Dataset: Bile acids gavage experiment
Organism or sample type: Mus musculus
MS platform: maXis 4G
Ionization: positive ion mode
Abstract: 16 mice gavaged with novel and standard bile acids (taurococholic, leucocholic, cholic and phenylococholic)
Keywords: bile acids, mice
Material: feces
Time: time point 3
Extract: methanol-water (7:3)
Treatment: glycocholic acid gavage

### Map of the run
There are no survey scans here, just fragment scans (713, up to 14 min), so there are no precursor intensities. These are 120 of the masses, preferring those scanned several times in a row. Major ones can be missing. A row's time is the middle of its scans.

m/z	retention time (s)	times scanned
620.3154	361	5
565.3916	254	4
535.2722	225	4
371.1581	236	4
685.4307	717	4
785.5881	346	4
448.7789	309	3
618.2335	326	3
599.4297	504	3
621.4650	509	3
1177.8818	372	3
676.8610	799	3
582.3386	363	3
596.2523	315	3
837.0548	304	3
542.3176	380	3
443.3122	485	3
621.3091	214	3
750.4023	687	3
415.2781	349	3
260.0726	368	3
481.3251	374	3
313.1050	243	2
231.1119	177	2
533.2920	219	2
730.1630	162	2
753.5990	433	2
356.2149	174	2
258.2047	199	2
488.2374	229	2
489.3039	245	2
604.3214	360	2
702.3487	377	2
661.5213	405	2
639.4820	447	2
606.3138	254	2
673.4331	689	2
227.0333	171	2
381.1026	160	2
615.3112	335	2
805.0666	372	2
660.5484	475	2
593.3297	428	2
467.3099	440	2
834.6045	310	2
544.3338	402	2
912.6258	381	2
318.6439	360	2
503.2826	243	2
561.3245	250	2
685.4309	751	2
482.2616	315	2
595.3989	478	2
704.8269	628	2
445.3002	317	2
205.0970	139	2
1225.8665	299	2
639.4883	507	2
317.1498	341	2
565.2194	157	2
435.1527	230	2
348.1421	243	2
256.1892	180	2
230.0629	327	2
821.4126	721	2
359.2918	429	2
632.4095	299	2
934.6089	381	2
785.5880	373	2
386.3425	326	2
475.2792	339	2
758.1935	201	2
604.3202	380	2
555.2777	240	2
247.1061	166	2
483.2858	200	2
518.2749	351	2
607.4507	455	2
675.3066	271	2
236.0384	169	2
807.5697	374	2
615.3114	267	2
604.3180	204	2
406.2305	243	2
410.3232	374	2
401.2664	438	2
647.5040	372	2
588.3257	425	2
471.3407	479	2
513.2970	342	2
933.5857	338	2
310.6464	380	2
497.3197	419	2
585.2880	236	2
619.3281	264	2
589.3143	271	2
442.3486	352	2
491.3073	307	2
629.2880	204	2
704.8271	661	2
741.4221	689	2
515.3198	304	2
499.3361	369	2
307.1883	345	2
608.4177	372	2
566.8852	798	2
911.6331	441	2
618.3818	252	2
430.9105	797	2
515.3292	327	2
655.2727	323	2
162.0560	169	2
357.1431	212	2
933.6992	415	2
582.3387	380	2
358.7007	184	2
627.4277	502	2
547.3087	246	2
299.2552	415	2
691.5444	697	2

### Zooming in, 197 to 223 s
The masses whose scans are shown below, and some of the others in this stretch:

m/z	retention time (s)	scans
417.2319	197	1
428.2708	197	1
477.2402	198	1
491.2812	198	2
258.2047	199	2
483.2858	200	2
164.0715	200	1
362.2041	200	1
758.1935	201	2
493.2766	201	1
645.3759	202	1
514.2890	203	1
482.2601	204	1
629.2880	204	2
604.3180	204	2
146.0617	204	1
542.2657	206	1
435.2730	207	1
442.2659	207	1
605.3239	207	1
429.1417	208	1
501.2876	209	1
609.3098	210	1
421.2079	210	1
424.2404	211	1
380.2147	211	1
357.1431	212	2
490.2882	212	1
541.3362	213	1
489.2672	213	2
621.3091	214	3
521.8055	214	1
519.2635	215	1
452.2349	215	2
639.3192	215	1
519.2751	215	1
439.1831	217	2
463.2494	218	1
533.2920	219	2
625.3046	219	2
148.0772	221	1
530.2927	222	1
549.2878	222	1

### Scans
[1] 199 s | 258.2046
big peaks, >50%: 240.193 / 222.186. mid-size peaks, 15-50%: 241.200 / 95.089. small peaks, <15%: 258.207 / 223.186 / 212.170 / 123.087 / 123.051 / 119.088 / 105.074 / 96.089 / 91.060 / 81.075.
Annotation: Ion C14H28NO3+, likely [M+H]+ of C14H27NO3; structure open.

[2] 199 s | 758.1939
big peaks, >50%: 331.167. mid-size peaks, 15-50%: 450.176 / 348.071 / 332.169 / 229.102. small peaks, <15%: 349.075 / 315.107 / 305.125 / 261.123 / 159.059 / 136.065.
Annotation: Ion C25H42N7O14P2S+, likely [M+H]+ of C25H41N7O14P2S; structure open. (p = 0.89).
Fragment ions: 159.059: C6H11N2OS+
Chance of each structure for C25H41N7O14P2S [M+H]+: CC(C)C(=O)SCCNC(=O)CCNC(=O)C(O)C(C)(C)COP(=O)(O)OP(=O)(O)OCC1OC(n2cnc3c(N)ncnc32)C(O)C1O (in silico), p=10% | CCCC(=O)SCCNC(=O)CCNC(=O)C(O)C(C)(C)COP(=O)(O)OP(=O)(O)OCC1OC(n2cnc3c(N)ncnc32)C(O)C1O (in silico), p=9% | not listed, p=81%

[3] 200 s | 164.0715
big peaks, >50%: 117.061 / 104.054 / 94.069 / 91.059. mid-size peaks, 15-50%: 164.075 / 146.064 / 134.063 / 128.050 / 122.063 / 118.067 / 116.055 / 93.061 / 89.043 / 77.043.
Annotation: Tentative composition C6H14NO2S+. The call may need more than this one scan. (p = 0.68).
Fragment ions: 164.075: C6H14NO2S+ (precursor) | 146.064: C6H12NOS+ | 134.063: C5H12NOS+ | 122.063: C4H12NOS+ | 104.054: C4H10NS+ | 91.059: C4H11S+ | 89.043: C4H9S+

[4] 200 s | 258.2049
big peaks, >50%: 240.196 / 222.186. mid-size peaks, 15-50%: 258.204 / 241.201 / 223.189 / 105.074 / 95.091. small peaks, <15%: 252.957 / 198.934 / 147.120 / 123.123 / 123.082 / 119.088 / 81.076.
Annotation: Ion C14H28NO3+, likely [M+H]+ of C14H27NO3; structure open. (p = 0.82).
Fragment ions: 258.204: C14H28NO3+ (precursor) | 240.196: C14H26NO2+ | 222.186: C14H24NO+

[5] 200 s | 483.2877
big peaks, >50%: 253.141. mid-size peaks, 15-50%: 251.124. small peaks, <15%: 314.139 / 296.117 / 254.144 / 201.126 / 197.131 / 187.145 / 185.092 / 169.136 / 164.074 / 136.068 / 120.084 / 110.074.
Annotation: Tentative composition C24H44NaO8+. A better scan would help confirm this. (p = 0.89).
Fragment ions: 253.141: C12H22NaO4+ | 251.124: C12H20NaO4+ | 201.126: C12H18NaO+

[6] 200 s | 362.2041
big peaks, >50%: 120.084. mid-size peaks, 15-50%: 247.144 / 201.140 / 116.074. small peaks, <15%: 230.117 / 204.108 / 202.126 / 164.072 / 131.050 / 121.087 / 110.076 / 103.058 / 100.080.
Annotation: Tentative composition C19H28N3O4+. A better scan would help confirm this. Some main peaks are unassigned, so the spectrum may be mixed.

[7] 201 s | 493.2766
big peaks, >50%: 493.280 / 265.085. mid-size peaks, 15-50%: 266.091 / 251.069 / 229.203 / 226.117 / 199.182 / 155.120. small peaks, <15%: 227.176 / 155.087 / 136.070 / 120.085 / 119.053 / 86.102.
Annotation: Ion C28H37N4O4+, likely [M+H]+ of C28H36N4O4; structure open. A better scan would help confirm this. (p = 0.86).
Fragment ions: 493.280: C28H37N4O4+ (precursor) | 266.091: C15H12N3O2+ | 229.203: C11H25N4O+ | 227.176: C12H23N2O2+ | 199.182: C11H23N2O+ | 155.087: C12H11+
Chance of each structure for C28H36N4O4 [M+H]+: O=C1C2c3cc(ccc3OC2c2ccc(O)cc2)C2CC(O)=NCCCN1CCCCNCCCN2, p=22% | O=C1CC2NCCCNCCCCN(CCCN1)C(=O)C=Cc1ccc(O)c(c1)Oc1ccc2cc1, p=12% | O=C1CC2NCCCNCCCCN(CCCN1)C(=O)C1c3c(cccc32)OC1c1ccc(O)cc1, p=12% | not listed, p=54%

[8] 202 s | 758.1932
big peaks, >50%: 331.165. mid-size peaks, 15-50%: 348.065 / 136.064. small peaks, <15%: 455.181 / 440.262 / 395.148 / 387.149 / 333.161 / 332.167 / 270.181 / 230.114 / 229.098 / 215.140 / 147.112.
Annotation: Ion C25H42N7O14P2S+, likely [M+H]+ of C25H41N7O14P2S; structure open. (p = 0.74).
Fragment ions: 215.140: C10H19N2O3+
Chance of each structure for C25H41N7O14P2S [M+H]+: CCC(C=O)SCCNC(=O)CCNC(=O)C(O)C(C)(C)COP(=O)(O)OP(=O)(O)OCC1OC(n2cnc3c(N)ncnc32)C(O)C1O, p=39% | not listed, p=61%

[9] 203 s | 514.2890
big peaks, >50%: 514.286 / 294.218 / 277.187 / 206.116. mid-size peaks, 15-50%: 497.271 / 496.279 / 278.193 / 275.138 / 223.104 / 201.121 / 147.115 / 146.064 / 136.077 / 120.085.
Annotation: Formula: undetermined. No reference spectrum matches.

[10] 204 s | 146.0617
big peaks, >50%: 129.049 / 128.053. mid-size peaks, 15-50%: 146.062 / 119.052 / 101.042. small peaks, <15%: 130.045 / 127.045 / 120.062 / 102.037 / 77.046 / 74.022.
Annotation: Tentative composition C6H12NOS+. The call may need more than this one scan. (p = 0.73).
Fragment ions: 146.062: C6H12NOS+ (precursor) | 128.053: C6H10NS+ | 119.052: C5H11OS+ | 102.037: C4H8NS+ | 101.042: C5H9S+

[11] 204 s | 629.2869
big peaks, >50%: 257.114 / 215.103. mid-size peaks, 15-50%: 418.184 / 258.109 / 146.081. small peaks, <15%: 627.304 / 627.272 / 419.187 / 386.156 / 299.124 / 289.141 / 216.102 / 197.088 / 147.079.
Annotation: Low-mass fragments fit 146.081 C6H12NO3+. Formula: undetermined. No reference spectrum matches.

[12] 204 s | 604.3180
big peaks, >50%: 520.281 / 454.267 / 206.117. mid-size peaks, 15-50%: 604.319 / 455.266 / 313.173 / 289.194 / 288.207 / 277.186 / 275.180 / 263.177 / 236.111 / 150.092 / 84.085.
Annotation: Low-mass fragments fit 150.092 C9H12NO+. Formula: undetermined. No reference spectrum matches.

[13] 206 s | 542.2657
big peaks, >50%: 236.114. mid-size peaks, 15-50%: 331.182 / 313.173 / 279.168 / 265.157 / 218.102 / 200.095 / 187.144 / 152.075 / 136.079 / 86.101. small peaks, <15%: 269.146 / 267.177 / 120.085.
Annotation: Ion C25H40N3O10+, likely [M+H]+ of C25H39N3O10; structure open. A better scan would help confirm this. (p = 0.81).
Fragment ions: 331.182: C22H23N2O+ | 265.157: C14H21N2O3+ | 236.114: C9H18NO6+ | 218.102: C9H16NO5+ | 200.095: C12H12N2O+• | 187.144: C9H19N2O2+
Chance of each structure for C25H39N3O10 [M+H]+: CC(C)CC(NC(=O)C(NCC(=O)C(O)C(O)C(O)CO)C(C)O)C(=O)NC(Cc1ccccc1)C(=O)O (in silico), p=15% | not listed, p=85%

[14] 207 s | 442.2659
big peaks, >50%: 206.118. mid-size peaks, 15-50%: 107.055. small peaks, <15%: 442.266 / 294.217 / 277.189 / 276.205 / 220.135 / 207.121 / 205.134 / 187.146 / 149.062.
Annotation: Ion C25H36N3O4+, likely [M+H]+ of C25H35N3O4; structure open. (p = 0.83).
Fragment ions: 442.266: C25H36N3O4+ (precursor) | 294.217: C16H28N3O2+ | 220.135: C13H18NO2+ | 206.118: C12H16NO2+ | 205.134: C12H17N2O+
Chance of each structure for C25H35N3O4 [M+H]+: O=C(CCc1ccc(O)cc1)NCCCCNCCCNC(=O)CCc1ccc(O)cc1 (in silico), p=9% | NCCCCN(CCCNC(=O)CCc1ccc(O)cc1)C(=O)CCc1ccc(O)cc1 (in silico), p=8% | not listed, p=83%

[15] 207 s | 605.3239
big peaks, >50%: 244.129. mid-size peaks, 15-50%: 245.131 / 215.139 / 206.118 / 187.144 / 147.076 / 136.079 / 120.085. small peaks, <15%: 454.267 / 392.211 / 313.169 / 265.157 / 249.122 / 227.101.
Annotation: Ion C29H45N6O8+, likely [M+H]+ of C29H44N6O8; structure open. (p = 0.87). Likely class: Polypeptides. A better scan would help confirm this.
Fragment ions: 454.267: C21H36N5O6+ | 392.211: C24H28N2O3+• | 313.169: C22H21N2+ | 244.129: C10H18N3O4+ | 215.139: C10H19N2O3+ | 206.118: C12H16NO2+ | 187.144: C9H19N2O2+ | 147.076: C5H11N2O3+

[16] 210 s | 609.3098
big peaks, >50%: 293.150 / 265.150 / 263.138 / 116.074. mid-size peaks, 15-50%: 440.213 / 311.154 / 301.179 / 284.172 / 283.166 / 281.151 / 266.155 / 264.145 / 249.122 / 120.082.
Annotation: Tentative composition C29H45N4O10+. (p = 0.52).
Fragment ions: 311.154: C22H19N2+ | 301.179: C19H25O3+ | 293.150: C15H21N2O4+ | 284.172: C11H26NO7+ | 283.166: C14H23N2O4+ | 281.151: C14H21N2O4+ | 265.150: C9H21N4O5+ | 264.145: C11H22NO6+ | 263.138: C14H19N2O3+ | 249.122: C13H17N2O3+ | 120.082: C8H10N+

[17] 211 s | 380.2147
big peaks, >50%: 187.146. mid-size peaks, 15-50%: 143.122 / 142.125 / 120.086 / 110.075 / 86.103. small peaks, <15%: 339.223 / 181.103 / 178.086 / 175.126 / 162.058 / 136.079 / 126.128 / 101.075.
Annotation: Composition C19H30N3O5+; not identified further. A better scan would help confirm this.

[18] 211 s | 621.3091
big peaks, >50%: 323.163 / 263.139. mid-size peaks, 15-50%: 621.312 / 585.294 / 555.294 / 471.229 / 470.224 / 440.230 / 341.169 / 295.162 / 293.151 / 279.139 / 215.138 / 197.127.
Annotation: Tentative composition C30H45N4O10+. This ion alone may not settle the call. (p = 0.86).
Fragment ions: 621.312: C30H45N4O10+ (precursor) | 585.294: C30H41N4O8+ | 555.294: C27H43N2O10+ | 471.229: C29H31N2O4+ | 440.230: C22H34NO8+ | 341.169: C11H25N4O8+ | 295.162: C10H23N4O6+ | 293.151: C15H21N2O4+ | 279.139: C19H19O2+ | 263.139: C14H19N2O3+ | 215.138: C10H19N2O3+

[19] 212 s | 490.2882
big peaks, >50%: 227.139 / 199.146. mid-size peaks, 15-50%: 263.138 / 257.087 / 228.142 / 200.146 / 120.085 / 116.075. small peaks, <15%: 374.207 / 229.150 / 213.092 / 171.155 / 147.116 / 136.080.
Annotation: Tentative composition C26H40N3O6+. This ion alone may not settle the call. (p = 0.55).
Fragment ions: 374.207: C20H28N3O4+ | 263.138: C14H19N2O3+ | 227.139: C11H19N2O3+ | 213.092: C14H13O2+ | 199.146: C10H19N2O2+ | 147.116: C11H15+

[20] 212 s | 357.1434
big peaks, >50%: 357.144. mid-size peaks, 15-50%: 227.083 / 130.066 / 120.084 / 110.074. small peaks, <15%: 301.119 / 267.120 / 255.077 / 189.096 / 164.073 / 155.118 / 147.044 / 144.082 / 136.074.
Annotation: Low-mass fragments fit 130.066 C9H8N+. Often a marker: 130.066 (indole methylene); isomers are possible. Formula: undetermined. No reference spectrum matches.

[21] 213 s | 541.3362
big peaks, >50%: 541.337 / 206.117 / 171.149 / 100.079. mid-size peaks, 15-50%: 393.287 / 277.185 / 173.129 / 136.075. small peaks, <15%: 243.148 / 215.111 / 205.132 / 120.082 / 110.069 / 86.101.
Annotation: Ion C30H45N4O5+, likely [M+H]+ of C30H44N4O5; structure open. (p = 0.77). Likely class: Phenols. A better scan would help confirm this.
Fragment ions: 541.337: C30H45N4O5+ (precursor) | 393.287: C21H37N4O3+ | 277.185: C11H25N4O4+ | 243.148: C15H19N2O+ | 205.132: C12H17N2O+ | 173.129: C8H17N2O2+ | 171.149: C9H19N2O+ | 120.082: C8H10N+
Chance of each structure for C30H44N4O5 [M+H]+: CC(=O)NCCCNCCCCN(CCCNC(=O)CCc1ccc(O)cc1)C(=O)CCc1ccc(O)cc1 (in silico), p=14% | not listed, p=86%

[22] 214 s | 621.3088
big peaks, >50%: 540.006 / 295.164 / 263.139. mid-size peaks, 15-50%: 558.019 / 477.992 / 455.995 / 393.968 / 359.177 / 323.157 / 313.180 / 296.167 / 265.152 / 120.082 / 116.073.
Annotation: Tentative composition C30H45N4O10+. This ion alone may not settle the call. (p = 0.87).
Fragment ions: 359.177: C11H27N4O9+ | 313.180: C20H25O3+ | 295.164: C15H23N2O4+ | 265.152: C9H21N4O5+ | 263.139: C14H19N2O3+

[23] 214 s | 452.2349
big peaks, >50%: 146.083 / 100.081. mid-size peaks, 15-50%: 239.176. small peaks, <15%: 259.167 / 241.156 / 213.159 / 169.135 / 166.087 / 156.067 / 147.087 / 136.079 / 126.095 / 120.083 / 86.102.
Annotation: Tentative composition C22H34N3O7+. (p = 0.86).
Fragment ions: 259.167: C12H23N2O4+ | 241.156: C12H21N2O3+ | 239.176: C13H23N2O2+ | 213.159: C11H21N2O2+ | 169.135: C9H17N2O+ | 166.087: C9H12NO2+ | 156.067: C10H8N2+• | 146.083: C9H10N2+•

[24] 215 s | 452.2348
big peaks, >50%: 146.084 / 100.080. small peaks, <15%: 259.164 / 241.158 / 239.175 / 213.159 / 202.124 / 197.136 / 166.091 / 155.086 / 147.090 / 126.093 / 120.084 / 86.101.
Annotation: Ion C22H34N3O7+, likely [M+H]+ of C22H33N3O7; structure open. A better scan would help confirm this. (p = 0.81).
Fragment ions: 239.175: C13H23N2O2+ | 213.159: C11H21N2O2+ | 202.124: C13H16NO+ | 155.086: C12H11+ | 146.084: C9H10N2+•

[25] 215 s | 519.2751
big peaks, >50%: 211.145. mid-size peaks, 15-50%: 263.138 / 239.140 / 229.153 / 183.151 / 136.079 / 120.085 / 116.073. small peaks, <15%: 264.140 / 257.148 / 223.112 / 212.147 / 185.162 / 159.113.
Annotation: Ion C26H39N4O7+, likely [M+H]+ of C26H38N4O7; structure open. (p = 0.86).
Fragment ions: 263.138: C14H19N2O3+ | 257.148: C7H21N4O6+ | 239.140: C12H19N2O3+ | 229.153: C11H21N2O3+ | 223.112: C16H15O+ | 211.145: C11H19N2O2+ | 183.151: C10H19N2O+ | 159.113: C7H15N2O2+

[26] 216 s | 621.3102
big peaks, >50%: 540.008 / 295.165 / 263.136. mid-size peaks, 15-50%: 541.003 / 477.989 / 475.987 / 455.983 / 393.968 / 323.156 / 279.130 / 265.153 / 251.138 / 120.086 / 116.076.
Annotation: Tentative composition C30H45N4O10+. This ion alone may not settle the call. (p = 0.87).
Fragment ions: 295.165: C15H23N2O4+ | 279.130: C9H19N4O6+ | 263.136: C9H19N4O5+ | 251.138: C13H19N2O3+

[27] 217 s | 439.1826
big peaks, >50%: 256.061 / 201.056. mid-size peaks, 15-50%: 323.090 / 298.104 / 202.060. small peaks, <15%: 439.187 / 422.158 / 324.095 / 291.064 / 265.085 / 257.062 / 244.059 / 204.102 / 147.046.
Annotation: Ion C24H27N2O6+, likely [M+H]+ of C24H26N2O6; structure open. (p = 0.83).
Fragment ions: 439.187: C24H27N2O6+ (precursor) | 422.158: C24H24NO6+ | 323.090: C19H15O5+ | 265.085: C17H13O3+ | 256.061: C14H10NO4+ | 204.102: C12H14NO2+ | 201.056: C12H9O3+

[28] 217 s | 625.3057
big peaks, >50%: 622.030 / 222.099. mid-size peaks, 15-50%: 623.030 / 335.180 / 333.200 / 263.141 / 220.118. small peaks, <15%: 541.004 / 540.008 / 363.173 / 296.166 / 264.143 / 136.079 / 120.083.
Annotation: Tentative composition C29H45N4O11+. A better scan would help confirm this. Some main peaks are unassigned, so the spectrum may be mixed.

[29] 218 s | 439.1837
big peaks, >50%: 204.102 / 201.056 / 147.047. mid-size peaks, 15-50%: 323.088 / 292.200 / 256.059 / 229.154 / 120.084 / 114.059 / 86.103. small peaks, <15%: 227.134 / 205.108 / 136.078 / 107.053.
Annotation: Tentative composition C24H27N2O6+. A better scan would help confirm this.

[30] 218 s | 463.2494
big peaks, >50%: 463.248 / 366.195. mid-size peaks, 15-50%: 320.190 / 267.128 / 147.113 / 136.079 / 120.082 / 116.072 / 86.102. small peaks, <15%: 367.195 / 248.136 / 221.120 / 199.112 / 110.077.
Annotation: Low-mass fragments fit 147.113 C6H15N2O2+, 120.082 C8H10N+. Often a marker: 120.082 (phenylalanine immonium); isomers are possible. Formula: undetermined. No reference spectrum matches.

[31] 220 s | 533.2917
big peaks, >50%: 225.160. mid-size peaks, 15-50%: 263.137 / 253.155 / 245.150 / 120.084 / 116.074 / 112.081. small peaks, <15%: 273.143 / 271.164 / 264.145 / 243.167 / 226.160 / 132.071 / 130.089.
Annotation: Ion C27H41N4O7+, likely [M+H]+ of C27H40N4O7; structure open. (p = 0.72).
Fragment ions: 271.164: C13H23N2O4+ | 264.145: C11H22NO6+ | 253.155: C13H21N2O3+ | 245.150: C11H21N2O4+ | 225.160: C12H21N2O2+

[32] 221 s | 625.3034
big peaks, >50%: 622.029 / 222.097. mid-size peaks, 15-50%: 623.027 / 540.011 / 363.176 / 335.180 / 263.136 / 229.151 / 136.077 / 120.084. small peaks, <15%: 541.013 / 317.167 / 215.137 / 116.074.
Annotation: Tentative composition C29H45N4O11+. A better scan would help confirm this. Some main peaks are unassigned, so the spectrum may be mixed.

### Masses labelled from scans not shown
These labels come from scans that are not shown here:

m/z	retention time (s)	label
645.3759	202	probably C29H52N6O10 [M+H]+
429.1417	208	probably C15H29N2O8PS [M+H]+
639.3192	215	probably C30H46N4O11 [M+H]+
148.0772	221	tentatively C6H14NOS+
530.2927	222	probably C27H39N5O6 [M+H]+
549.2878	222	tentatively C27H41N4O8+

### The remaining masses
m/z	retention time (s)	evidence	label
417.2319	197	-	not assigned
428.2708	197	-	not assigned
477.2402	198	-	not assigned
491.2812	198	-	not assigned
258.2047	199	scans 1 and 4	probably C14H27NO3 [M+H]+
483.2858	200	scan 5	tentatively C24H44NaO8+
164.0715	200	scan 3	tentatively C6H14NO2S+
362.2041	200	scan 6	tentatively C19H28N3O4+ (the spectrum may be mixed)
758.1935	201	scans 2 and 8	probably C25H41N7O14P2S [M+H]+
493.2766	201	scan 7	probably C28H36N4O4 [M+H]+
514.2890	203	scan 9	not assigned
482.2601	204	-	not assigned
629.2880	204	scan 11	not assigned
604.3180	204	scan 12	not assigned
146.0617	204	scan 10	tentatively C6H12NOS+
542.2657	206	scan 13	probably C25H39N3O10 [M+H]+
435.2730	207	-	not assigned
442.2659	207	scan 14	probably C25H35N3O4 [M+H]+
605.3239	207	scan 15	probably C29H44N6O8 [M+H]+
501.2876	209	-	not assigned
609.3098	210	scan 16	tentatively C29H45N4O10+
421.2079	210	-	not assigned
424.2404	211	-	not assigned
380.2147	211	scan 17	probably C19H30N3O5+
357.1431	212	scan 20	not assigned
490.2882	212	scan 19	tentatively C26H40N3O6+
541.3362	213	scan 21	probably C30H44N4O5 [M+H]+
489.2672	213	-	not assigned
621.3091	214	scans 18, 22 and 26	tentatively C30H45N4O10+
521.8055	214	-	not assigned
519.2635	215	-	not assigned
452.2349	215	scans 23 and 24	probably C22H33N3O7 [M+H]+
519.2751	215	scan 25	probably C26H38N4O7 [M+H]+
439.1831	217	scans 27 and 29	probably C24H26N2O6 [M+H]+
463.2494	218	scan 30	not assigned
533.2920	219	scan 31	probably C27H40N4O7 [M+H]+
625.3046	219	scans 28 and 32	tentatively C29H45N4O11+ (the spectrum may be mixed)